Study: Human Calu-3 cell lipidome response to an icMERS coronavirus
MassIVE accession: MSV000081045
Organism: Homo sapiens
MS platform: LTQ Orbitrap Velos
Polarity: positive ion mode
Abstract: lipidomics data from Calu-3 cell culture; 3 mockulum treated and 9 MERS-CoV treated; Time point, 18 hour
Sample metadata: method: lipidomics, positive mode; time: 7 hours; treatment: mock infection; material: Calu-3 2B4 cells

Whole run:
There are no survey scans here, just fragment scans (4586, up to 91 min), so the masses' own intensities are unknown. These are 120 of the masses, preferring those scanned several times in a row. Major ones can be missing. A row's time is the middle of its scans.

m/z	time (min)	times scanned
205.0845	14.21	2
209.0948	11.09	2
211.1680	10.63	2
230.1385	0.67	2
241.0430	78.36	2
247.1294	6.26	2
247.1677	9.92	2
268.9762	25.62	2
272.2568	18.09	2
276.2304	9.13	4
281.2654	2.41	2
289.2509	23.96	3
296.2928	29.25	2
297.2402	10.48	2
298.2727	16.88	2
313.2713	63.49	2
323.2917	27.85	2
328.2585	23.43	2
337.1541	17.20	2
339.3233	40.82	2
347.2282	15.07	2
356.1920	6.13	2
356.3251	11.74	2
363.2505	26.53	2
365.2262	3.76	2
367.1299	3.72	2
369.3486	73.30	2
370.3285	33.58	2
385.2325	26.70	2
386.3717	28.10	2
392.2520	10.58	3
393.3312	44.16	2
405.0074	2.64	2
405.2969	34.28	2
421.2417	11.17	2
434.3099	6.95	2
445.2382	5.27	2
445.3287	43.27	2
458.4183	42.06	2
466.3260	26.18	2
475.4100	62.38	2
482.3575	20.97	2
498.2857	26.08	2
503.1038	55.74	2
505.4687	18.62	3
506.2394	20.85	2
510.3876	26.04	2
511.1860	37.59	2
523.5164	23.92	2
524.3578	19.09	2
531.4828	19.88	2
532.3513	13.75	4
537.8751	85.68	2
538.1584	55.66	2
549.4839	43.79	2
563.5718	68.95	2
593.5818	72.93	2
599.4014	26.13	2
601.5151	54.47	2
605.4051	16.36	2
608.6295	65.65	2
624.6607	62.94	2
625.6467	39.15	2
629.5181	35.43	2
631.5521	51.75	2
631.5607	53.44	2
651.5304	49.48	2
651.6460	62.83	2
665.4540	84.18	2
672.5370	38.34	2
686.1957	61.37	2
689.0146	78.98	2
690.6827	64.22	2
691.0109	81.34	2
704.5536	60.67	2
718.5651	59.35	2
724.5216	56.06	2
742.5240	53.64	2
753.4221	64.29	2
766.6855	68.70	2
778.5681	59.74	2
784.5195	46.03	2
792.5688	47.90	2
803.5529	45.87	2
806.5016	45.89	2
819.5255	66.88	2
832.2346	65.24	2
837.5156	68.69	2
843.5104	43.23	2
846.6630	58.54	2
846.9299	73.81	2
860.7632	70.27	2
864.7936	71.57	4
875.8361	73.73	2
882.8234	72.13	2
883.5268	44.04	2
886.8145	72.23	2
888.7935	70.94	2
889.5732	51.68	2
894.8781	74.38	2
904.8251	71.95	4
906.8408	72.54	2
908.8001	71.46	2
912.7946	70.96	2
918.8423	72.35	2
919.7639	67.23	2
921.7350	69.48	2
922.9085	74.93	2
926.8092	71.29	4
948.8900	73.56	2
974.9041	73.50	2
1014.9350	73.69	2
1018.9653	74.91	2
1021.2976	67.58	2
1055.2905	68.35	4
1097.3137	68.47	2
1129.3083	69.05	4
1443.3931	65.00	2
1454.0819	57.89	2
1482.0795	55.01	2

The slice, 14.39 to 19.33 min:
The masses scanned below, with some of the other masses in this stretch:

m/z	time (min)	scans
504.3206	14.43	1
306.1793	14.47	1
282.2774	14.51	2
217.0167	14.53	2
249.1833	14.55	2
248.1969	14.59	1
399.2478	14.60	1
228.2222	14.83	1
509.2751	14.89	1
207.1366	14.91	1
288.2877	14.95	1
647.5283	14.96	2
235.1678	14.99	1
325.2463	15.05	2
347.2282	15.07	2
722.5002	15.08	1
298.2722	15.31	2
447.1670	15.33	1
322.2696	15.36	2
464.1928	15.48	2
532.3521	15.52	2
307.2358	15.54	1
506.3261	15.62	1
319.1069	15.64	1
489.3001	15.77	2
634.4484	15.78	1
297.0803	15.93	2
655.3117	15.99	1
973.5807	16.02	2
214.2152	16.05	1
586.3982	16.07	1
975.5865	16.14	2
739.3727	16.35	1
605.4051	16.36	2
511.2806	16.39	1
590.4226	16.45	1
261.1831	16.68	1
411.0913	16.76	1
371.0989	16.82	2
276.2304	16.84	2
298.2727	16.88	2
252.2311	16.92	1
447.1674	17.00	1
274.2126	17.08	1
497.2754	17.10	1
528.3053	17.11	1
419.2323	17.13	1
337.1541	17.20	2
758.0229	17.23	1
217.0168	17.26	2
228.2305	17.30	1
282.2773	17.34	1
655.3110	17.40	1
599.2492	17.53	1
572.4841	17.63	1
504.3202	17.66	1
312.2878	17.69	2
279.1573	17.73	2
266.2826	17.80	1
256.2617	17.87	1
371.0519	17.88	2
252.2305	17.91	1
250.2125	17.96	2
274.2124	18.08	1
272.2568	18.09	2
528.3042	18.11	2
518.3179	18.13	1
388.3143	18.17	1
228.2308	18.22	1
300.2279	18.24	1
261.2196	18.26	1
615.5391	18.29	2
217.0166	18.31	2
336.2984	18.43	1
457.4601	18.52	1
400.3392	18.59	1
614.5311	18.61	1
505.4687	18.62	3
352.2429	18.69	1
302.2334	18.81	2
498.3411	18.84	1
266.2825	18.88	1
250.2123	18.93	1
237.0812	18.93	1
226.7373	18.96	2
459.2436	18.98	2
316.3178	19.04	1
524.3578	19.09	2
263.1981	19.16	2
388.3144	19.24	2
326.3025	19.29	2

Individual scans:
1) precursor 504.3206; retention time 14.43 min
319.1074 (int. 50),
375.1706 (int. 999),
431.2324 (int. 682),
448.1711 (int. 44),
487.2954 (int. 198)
Ion formula probably C29H47NO4P+.
Annotated peaks: 487.2954 = C29H44O4P+ (loss of NH3) | 431.2324 = C25H36O4P+ (loss of C4H11N) | 375.1706 = C21H28O4P+ | 319.1074 = C17H20O4P+
Chance of each structure for C29H43O4P [M+NH4]+: CC(C)(C)c1cc2c(c(C(C)(C)C)c1)OP(=O)(O)Oc1c(cc(C(C)(C)C)cc1C(C)(C)C)C2: 0.47 | none of these: 0.53

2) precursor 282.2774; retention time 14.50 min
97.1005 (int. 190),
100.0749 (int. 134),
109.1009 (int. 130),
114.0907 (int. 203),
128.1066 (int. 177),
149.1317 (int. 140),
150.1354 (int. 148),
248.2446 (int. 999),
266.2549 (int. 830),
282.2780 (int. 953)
Ion formula C18H36NO+; adduct and structure open.

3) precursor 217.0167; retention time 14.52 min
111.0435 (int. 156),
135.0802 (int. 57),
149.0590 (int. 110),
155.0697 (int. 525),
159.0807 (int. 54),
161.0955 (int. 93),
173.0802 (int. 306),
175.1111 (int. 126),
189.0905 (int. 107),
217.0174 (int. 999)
Low-mass fragments fit 111.0435 C6H7O2+. No confident formula. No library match.

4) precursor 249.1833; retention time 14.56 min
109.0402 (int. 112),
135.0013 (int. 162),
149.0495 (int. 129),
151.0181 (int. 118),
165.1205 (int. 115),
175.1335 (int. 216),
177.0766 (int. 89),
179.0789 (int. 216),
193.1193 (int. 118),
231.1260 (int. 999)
Ion formula C16H25O2+; adduct and structure open. This scan alone may not settle the call. Some main peaks are unassigned, so the spectrum may be mixed.

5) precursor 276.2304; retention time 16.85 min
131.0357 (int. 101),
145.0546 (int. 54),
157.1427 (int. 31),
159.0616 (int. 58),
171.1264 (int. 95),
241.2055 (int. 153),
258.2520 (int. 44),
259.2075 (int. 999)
Ion formula probably C18H30NO+. This scan alone may not settle the call.

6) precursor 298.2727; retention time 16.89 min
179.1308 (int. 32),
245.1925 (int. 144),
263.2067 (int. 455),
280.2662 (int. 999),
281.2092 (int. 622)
Ion formula probably C18H36NO2+. This scan alone may not settle the call. Some main peaks are unassigned, so the spectrum may be mixed.

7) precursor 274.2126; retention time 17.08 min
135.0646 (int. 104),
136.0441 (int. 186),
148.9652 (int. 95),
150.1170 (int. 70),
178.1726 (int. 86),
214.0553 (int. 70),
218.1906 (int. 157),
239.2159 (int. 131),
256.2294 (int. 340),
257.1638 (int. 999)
Ion formula probably C16H29NNaO+. This ion alone may not settle the call. Some main peaks are unassigned, so the spectrum may be mixed.

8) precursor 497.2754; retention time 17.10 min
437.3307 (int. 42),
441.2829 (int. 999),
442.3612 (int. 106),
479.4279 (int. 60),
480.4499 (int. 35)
Ion formula probably C28H43NaO4P+. This ion alone may not settle the call. Some main peaks are unassigned, so the spectrum may be mixed.

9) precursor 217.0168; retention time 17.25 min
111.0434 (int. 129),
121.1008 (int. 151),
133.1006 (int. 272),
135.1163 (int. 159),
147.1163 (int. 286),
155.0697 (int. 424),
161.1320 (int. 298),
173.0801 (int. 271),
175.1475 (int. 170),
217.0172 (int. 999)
Low-mass fragments fit 111.0434 C6H7O2+. No confident formula. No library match.

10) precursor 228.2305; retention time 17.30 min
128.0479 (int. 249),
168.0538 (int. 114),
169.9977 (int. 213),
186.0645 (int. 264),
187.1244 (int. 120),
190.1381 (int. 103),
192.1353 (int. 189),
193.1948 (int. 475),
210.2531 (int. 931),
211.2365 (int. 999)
Ion formula probably C14H30NO+. Some main peaks are unassigned, so the spectrum may be mixed.

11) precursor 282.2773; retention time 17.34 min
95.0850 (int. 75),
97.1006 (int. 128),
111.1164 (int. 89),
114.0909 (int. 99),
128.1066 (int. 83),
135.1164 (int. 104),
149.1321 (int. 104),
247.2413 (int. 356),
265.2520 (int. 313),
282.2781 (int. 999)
A weak lead: FA 18:1 amide, C18H35NO, [M+H]+.
Annotated peaks: 282.2781 = C18H36NO+ (precursor) | 265.2520 = C18H33O+ (loss of NH3) | 247.2413 = C18H31+ (loss of H2O + NH3) | 149.1321 = C11H17+ | 135.1164 = C10H15+ | 128.1066 = C7H14NO+ | 114.0909 = C6H12NO+ | 111.1164 = C8H15+ | 97.1006 = C7H13+ | 95.0850 = C7H11+

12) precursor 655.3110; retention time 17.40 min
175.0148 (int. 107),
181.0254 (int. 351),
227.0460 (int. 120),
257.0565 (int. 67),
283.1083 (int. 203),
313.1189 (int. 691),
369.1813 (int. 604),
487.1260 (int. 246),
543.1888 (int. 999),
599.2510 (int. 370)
Mass differences fit C4H8 to 599.2510. Candidate ion formulas, none certain: C40H44N2NaO5+, score 0.27. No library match.

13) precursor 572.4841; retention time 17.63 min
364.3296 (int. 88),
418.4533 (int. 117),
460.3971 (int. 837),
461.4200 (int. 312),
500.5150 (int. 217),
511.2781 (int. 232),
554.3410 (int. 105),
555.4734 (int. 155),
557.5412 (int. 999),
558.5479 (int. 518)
Ion formula probably C33H66NO6+.

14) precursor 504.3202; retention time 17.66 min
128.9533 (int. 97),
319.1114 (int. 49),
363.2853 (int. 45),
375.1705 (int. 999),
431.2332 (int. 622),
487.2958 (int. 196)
Ion formula probably C29H47NO4P+.
Annotated peaks: 487.2958 = C29H44O4P+ (loss of NH3) | 431.2332 = C25H36O4P+ (loss of C4H11N) | 375.1705 = C21H28O4P+
Chance of each structure for C29H43O4P [M+NH4]+: CC(C)(C)c1cc2c(c(C(C)(C)C)c1)OP(=O)(O)Oc1c(cc(C(C)(C)C)cc1C(C)(C)C)C2: 0.47 | none of these: 0.53

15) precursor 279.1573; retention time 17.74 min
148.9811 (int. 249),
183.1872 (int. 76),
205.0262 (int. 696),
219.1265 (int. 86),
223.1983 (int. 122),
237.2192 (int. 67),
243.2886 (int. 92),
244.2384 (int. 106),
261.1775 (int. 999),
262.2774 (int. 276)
Ion formula C16H23O4+; adduct and structure open. This scan alone may not settle the call. Some main peaks are unassigned, so the spectrum may be mixed.

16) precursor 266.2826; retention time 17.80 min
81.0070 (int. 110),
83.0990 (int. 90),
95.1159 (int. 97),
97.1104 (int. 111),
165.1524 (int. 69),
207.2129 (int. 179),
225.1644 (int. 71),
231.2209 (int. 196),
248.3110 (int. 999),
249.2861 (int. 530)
Ion formula probably C18H36N+. Some main peaks are unassigned, so the spectrum may be mixed.

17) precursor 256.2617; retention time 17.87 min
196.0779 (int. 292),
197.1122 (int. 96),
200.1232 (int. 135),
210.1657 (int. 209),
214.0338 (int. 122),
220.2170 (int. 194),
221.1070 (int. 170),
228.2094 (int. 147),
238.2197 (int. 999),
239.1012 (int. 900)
Ion formula probably C16H34NO+. Some main peaks are unassigned, so the spectrum may be mixed.

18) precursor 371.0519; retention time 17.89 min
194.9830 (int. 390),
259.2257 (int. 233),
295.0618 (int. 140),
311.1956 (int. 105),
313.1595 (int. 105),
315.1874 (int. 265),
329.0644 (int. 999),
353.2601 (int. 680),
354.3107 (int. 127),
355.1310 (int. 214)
Reads as metal adduct ion. This scan alone may not settle the call.

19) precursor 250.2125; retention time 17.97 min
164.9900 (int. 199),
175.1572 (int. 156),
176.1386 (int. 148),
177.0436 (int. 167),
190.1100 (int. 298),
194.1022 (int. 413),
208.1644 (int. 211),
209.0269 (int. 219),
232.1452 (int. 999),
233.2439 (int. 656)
No confident formula. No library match.

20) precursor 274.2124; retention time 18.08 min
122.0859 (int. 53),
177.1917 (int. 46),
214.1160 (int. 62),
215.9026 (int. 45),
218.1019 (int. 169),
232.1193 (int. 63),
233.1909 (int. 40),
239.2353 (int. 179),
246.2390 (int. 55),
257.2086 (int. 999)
Ion formula probably C16H29NNaO+. This ion alone may not settle the call. Some main peaks are unassigned, so the spectrum may be mixed.

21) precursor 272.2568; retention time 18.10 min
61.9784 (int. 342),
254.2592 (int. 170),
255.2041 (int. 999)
Ion formula probably C16H34NO2+. Some main peaks are unassigned, so the spectrum may be mixed.

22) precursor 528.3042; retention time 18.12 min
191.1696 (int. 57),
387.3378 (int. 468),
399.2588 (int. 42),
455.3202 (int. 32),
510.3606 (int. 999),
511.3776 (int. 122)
Ion formula C27H47NO7P+; adduct and structure open. This scan alone may not settle the call. Some main peaks are unassigned, so the spectrum may be mixed.

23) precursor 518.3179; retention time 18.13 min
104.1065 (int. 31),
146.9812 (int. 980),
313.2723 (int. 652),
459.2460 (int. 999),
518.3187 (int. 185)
A weak lead: LPC 16:0, C24H50NO7P, [M+Na]+.
Annotated peaks: 518.3187 = C24H50NNaO7P+ (precursor) | 459.2460 = C21H41NaO7P+ (loss of C3H9N) | 313.2723 = C19H37O3+ | 146.9812 = C2H5NaO4P+

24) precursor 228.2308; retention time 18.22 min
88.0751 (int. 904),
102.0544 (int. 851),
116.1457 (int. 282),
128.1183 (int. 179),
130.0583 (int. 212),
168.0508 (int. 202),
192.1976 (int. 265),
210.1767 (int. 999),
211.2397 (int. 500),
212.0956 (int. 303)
Ion formula probably C14H30NO+. This scan alone may not settle the call. Some main peaks are unassigned, so the spectrum may be mixed.

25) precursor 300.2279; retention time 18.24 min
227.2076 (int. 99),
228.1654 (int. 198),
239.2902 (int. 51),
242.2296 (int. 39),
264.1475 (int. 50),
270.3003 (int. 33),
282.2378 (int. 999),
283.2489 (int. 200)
Ion formula C18H31NNaO+; adduct and structure open. This ion alone may not settle the call. Some main peaks are unassigned, so the spectrum may be mixed.

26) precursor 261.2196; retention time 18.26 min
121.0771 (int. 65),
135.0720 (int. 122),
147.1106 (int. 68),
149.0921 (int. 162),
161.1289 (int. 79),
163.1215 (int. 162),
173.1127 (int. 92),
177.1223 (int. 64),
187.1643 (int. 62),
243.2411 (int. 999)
Ion formula probably C18H29O+. This scan alone may not settle the call. Some main peaks are unassigned, so the spectrum may be mixed.

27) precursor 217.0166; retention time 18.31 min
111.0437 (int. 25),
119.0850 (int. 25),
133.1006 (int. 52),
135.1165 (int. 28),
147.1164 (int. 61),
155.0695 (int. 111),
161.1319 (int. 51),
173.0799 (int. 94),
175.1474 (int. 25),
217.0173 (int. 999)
Low-mass fragments fit 111.0437 C6H7O2+. No confident formula. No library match.

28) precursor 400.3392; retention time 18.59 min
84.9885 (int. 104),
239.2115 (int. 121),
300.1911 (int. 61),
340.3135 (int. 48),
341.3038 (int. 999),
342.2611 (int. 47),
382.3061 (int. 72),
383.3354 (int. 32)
Ion formula C23H46NO4+; adduct and structure open. This scan alone may not settle the call.
Annotated peaks: 341.3038 = C21H41O3+ (loss of C2H5NO)

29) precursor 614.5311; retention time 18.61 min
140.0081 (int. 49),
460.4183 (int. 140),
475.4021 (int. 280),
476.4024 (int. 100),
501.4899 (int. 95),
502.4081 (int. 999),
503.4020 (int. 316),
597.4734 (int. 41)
Reads as inorganic or metal-containing ion. This scan alone may not settle the call.

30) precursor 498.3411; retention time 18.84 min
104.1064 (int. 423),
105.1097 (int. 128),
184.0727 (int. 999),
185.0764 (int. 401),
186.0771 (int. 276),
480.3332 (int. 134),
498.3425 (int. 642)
Ion formula probably C24H51NO7P+. The selected precursor is its M+2 isotope peak.

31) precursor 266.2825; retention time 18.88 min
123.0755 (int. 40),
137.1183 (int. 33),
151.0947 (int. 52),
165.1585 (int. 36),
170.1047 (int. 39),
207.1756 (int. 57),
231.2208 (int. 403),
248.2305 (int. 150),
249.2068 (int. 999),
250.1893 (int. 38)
Ion formula probably C18H36N+. Some main peaks are unassigned, so the spectrum may be mixed.

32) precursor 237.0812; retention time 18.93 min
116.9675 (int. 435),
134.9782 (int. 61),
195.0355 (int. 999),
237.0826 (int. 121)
Reads as inorganic or metal-containing ion.

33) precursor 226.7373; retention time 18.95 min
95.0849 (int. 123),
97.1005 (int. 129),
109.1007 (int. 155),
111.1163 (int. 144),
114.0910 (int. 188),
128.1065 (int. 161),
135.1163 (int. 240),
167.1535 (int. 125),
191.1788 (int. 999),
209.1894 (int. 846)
No confident formula. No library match.

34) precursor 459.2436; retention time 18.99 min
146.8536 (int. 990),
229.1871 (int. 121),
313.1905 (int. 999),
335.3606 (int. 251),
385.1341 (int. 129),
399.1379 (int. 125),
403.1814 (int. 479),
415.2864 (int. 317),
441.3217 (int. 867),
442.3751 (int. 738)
Ion formula probably C21H41NaO7P+. This scan alone may not settle the call.

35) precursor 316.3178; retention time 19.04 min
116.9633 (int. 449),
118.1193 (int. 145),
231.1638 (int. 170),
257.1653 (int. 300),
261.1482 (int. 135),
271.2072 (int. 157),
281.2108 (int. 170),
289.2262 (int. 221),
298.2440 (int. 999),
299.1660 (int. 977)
Ion formula probably C19H42NO2+. This scan alone may not settle the call.

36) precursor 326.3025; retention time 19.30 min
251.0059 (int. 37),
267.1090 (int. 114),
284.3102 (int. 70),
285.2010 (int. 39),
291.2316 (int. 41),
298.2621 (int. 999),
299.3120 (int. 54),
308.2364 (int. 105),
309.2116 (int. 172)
Ion formula C20H40NO2+; adduct and structure open. Some main peaks are unassigned, so the spectrum may be mixed.

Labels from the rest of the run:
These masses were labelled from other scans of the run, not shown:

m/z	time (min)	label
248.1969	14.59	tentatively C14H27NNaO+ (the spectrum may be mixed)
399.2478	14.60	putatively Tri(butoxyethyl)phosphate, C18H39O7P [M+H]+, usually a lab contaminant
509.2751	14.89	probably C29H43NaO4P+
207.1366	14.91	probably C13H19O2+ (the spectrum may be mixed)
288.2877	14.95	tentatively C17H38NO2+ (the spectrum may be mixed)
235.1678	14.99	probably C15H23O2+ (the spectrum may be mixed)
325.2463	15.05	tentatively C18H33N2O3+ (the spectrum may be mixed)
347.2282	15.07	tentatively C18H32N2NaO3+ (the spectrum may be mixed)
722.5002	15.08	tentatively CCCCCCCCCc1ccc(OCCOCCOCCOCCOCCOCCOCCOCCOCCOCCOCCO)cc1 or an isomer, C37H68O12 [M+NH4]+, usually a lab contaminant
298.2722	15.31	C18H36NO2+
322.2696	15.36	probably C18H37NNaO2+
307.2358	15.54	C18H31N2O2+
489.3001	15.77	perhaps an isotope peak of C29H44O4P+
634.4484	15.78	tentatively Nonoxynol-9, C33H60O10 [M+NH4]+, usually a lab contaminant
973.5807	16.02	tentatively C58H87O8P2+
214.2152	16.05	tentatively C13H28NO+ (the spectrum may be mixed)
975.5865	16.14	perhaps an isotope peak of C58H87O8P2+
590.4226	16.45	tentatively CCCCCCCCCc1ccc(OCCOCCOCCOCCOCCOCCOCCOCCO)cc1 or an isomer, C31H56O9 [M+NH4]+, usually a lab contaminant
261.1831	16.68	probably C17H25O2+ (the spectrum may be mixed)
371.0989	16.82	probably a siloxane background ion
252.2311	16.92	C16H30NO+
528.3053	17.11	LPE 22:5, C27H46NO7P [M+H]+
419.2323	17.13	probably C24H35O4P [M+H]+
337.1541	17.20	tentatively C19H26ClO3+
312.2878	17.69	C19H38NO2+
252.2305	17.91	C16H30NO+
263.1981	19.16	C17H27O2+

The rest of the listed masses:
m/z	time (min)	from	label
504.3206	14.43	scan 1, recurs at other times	tentatively C29H47NO4P+ (perhaps background, or a peak's tail)
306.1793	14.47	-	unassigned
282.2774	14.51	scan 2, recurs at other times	probably C18H36NO+ (perhaps background, or a peak's tail)
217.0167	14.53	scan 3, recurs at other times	unassigned (perhaps background, or a peak's tail)
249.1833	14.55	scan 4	probably C16H25O2+ (the spectrum may be mixed)
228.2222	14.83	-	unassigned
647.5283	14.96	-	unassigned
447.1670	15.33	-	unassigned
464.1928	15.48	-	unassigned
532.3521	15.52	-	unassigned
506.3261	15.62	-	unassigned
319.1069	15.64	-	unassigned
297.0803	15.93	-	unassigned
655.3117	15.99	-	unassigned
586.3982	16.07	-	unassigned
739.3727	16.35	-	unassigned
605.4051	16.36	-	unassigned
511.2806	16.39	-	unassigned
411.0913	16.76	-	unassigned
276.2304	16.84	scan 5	tentatively C18H30NO+
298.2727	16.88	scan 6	tentatively C18H36NO2+ (the spectrum may be mixed)
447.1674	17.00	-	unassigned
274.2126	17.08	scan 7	tentatively C16H29NNaO+ (the spectrum may be mixed)
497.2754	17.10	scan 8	tentatively C28H43NaO4P+ (the spectrum may be mixed)
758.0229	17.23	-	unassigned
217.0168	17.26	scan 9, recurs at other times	unassigned (perhaps background, or a peak's tail)
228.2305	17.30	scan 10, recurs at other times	tentatively C14H30NO+ (the spectrum may be mixed) (perhaps background, or a peak's tail)
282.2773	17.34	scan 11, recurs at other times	tentatively FA 18:1 amide, C18H35NO [M+H]+, usually a lab contaminant (perhaps background, or a peak's tail)
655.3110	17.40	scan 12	unassigned
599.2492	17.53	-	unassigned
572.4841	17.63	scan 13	tentatively C33H66NO6+
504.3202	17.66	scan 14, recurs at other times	tentatively C29H47NO4P+ (perhaps background, or a peak's tail)
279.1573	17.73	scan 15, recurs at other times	probably C16H23O4+ (the spectrum may be mixed) (perhaps background, or a peak's tail)
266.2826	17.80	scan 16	tentatively C18H36N+ (the spectrum may be mixed)
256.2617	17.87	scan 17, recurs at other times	tentatively C16H34NO+ (the spectrum may be mixed) (perhaps background, or a peak's tail)
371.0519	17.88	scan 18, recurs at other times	probably a metal adduct ion (perhaps background, or a peak's tail)
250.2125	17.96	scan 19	unassigned
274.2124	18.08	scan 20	tentatively C16H29NNaO+ (the spectrum may be mixed)
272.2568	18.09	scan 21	tentatively C16H34NO2+ (the spectrum may be mixed)
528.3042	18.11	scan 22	probably C27H47NO7P+ (the spectrum may be mixed)
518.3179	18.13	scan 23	tentatively LPC 16:0, C24H50NO7P [M+Na]+
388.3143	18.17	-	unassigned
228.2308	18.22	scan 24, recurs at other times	tentatively C14H30NO+ (the spectrum may be mixed) (perhaps background, or a peak's tail)
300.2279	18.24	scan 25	probably C18H31NNaO+ (the spectrum may be mixed)
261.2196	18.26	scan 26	tentatively C18H29O+ (the spectrum may be mixed)
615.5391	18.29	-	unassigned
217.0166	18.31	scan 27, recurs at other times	unassigned (perhaps background, or a peak's tail)
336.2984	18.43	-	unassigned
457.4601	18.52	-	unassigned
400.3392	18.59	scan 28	probably C23H46NO4+
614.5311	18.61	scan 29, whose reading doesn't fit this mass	unassigned
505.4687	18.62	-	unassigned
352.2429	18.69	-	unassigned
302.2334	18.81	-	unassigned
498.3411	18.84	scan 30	perhaps an isotope peak of C24H51NO7P+
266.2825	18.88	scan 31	tentatively C18H36N+ (the spectrum may be mixed)
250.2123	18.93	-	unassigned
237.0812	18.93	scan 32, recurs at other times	probably an inorganic or metal-containing ion (perhaps background, or a peak's tail)
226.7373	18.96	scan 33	unassigned
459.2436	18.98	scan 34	tentatively C21H41NaO7P+
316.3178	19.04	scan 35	tentatively C19H42NO2+
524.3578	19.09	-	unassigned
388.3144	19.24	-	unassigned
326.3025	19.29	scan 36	probably C20H40NO2+ (the spectrum may be mixed)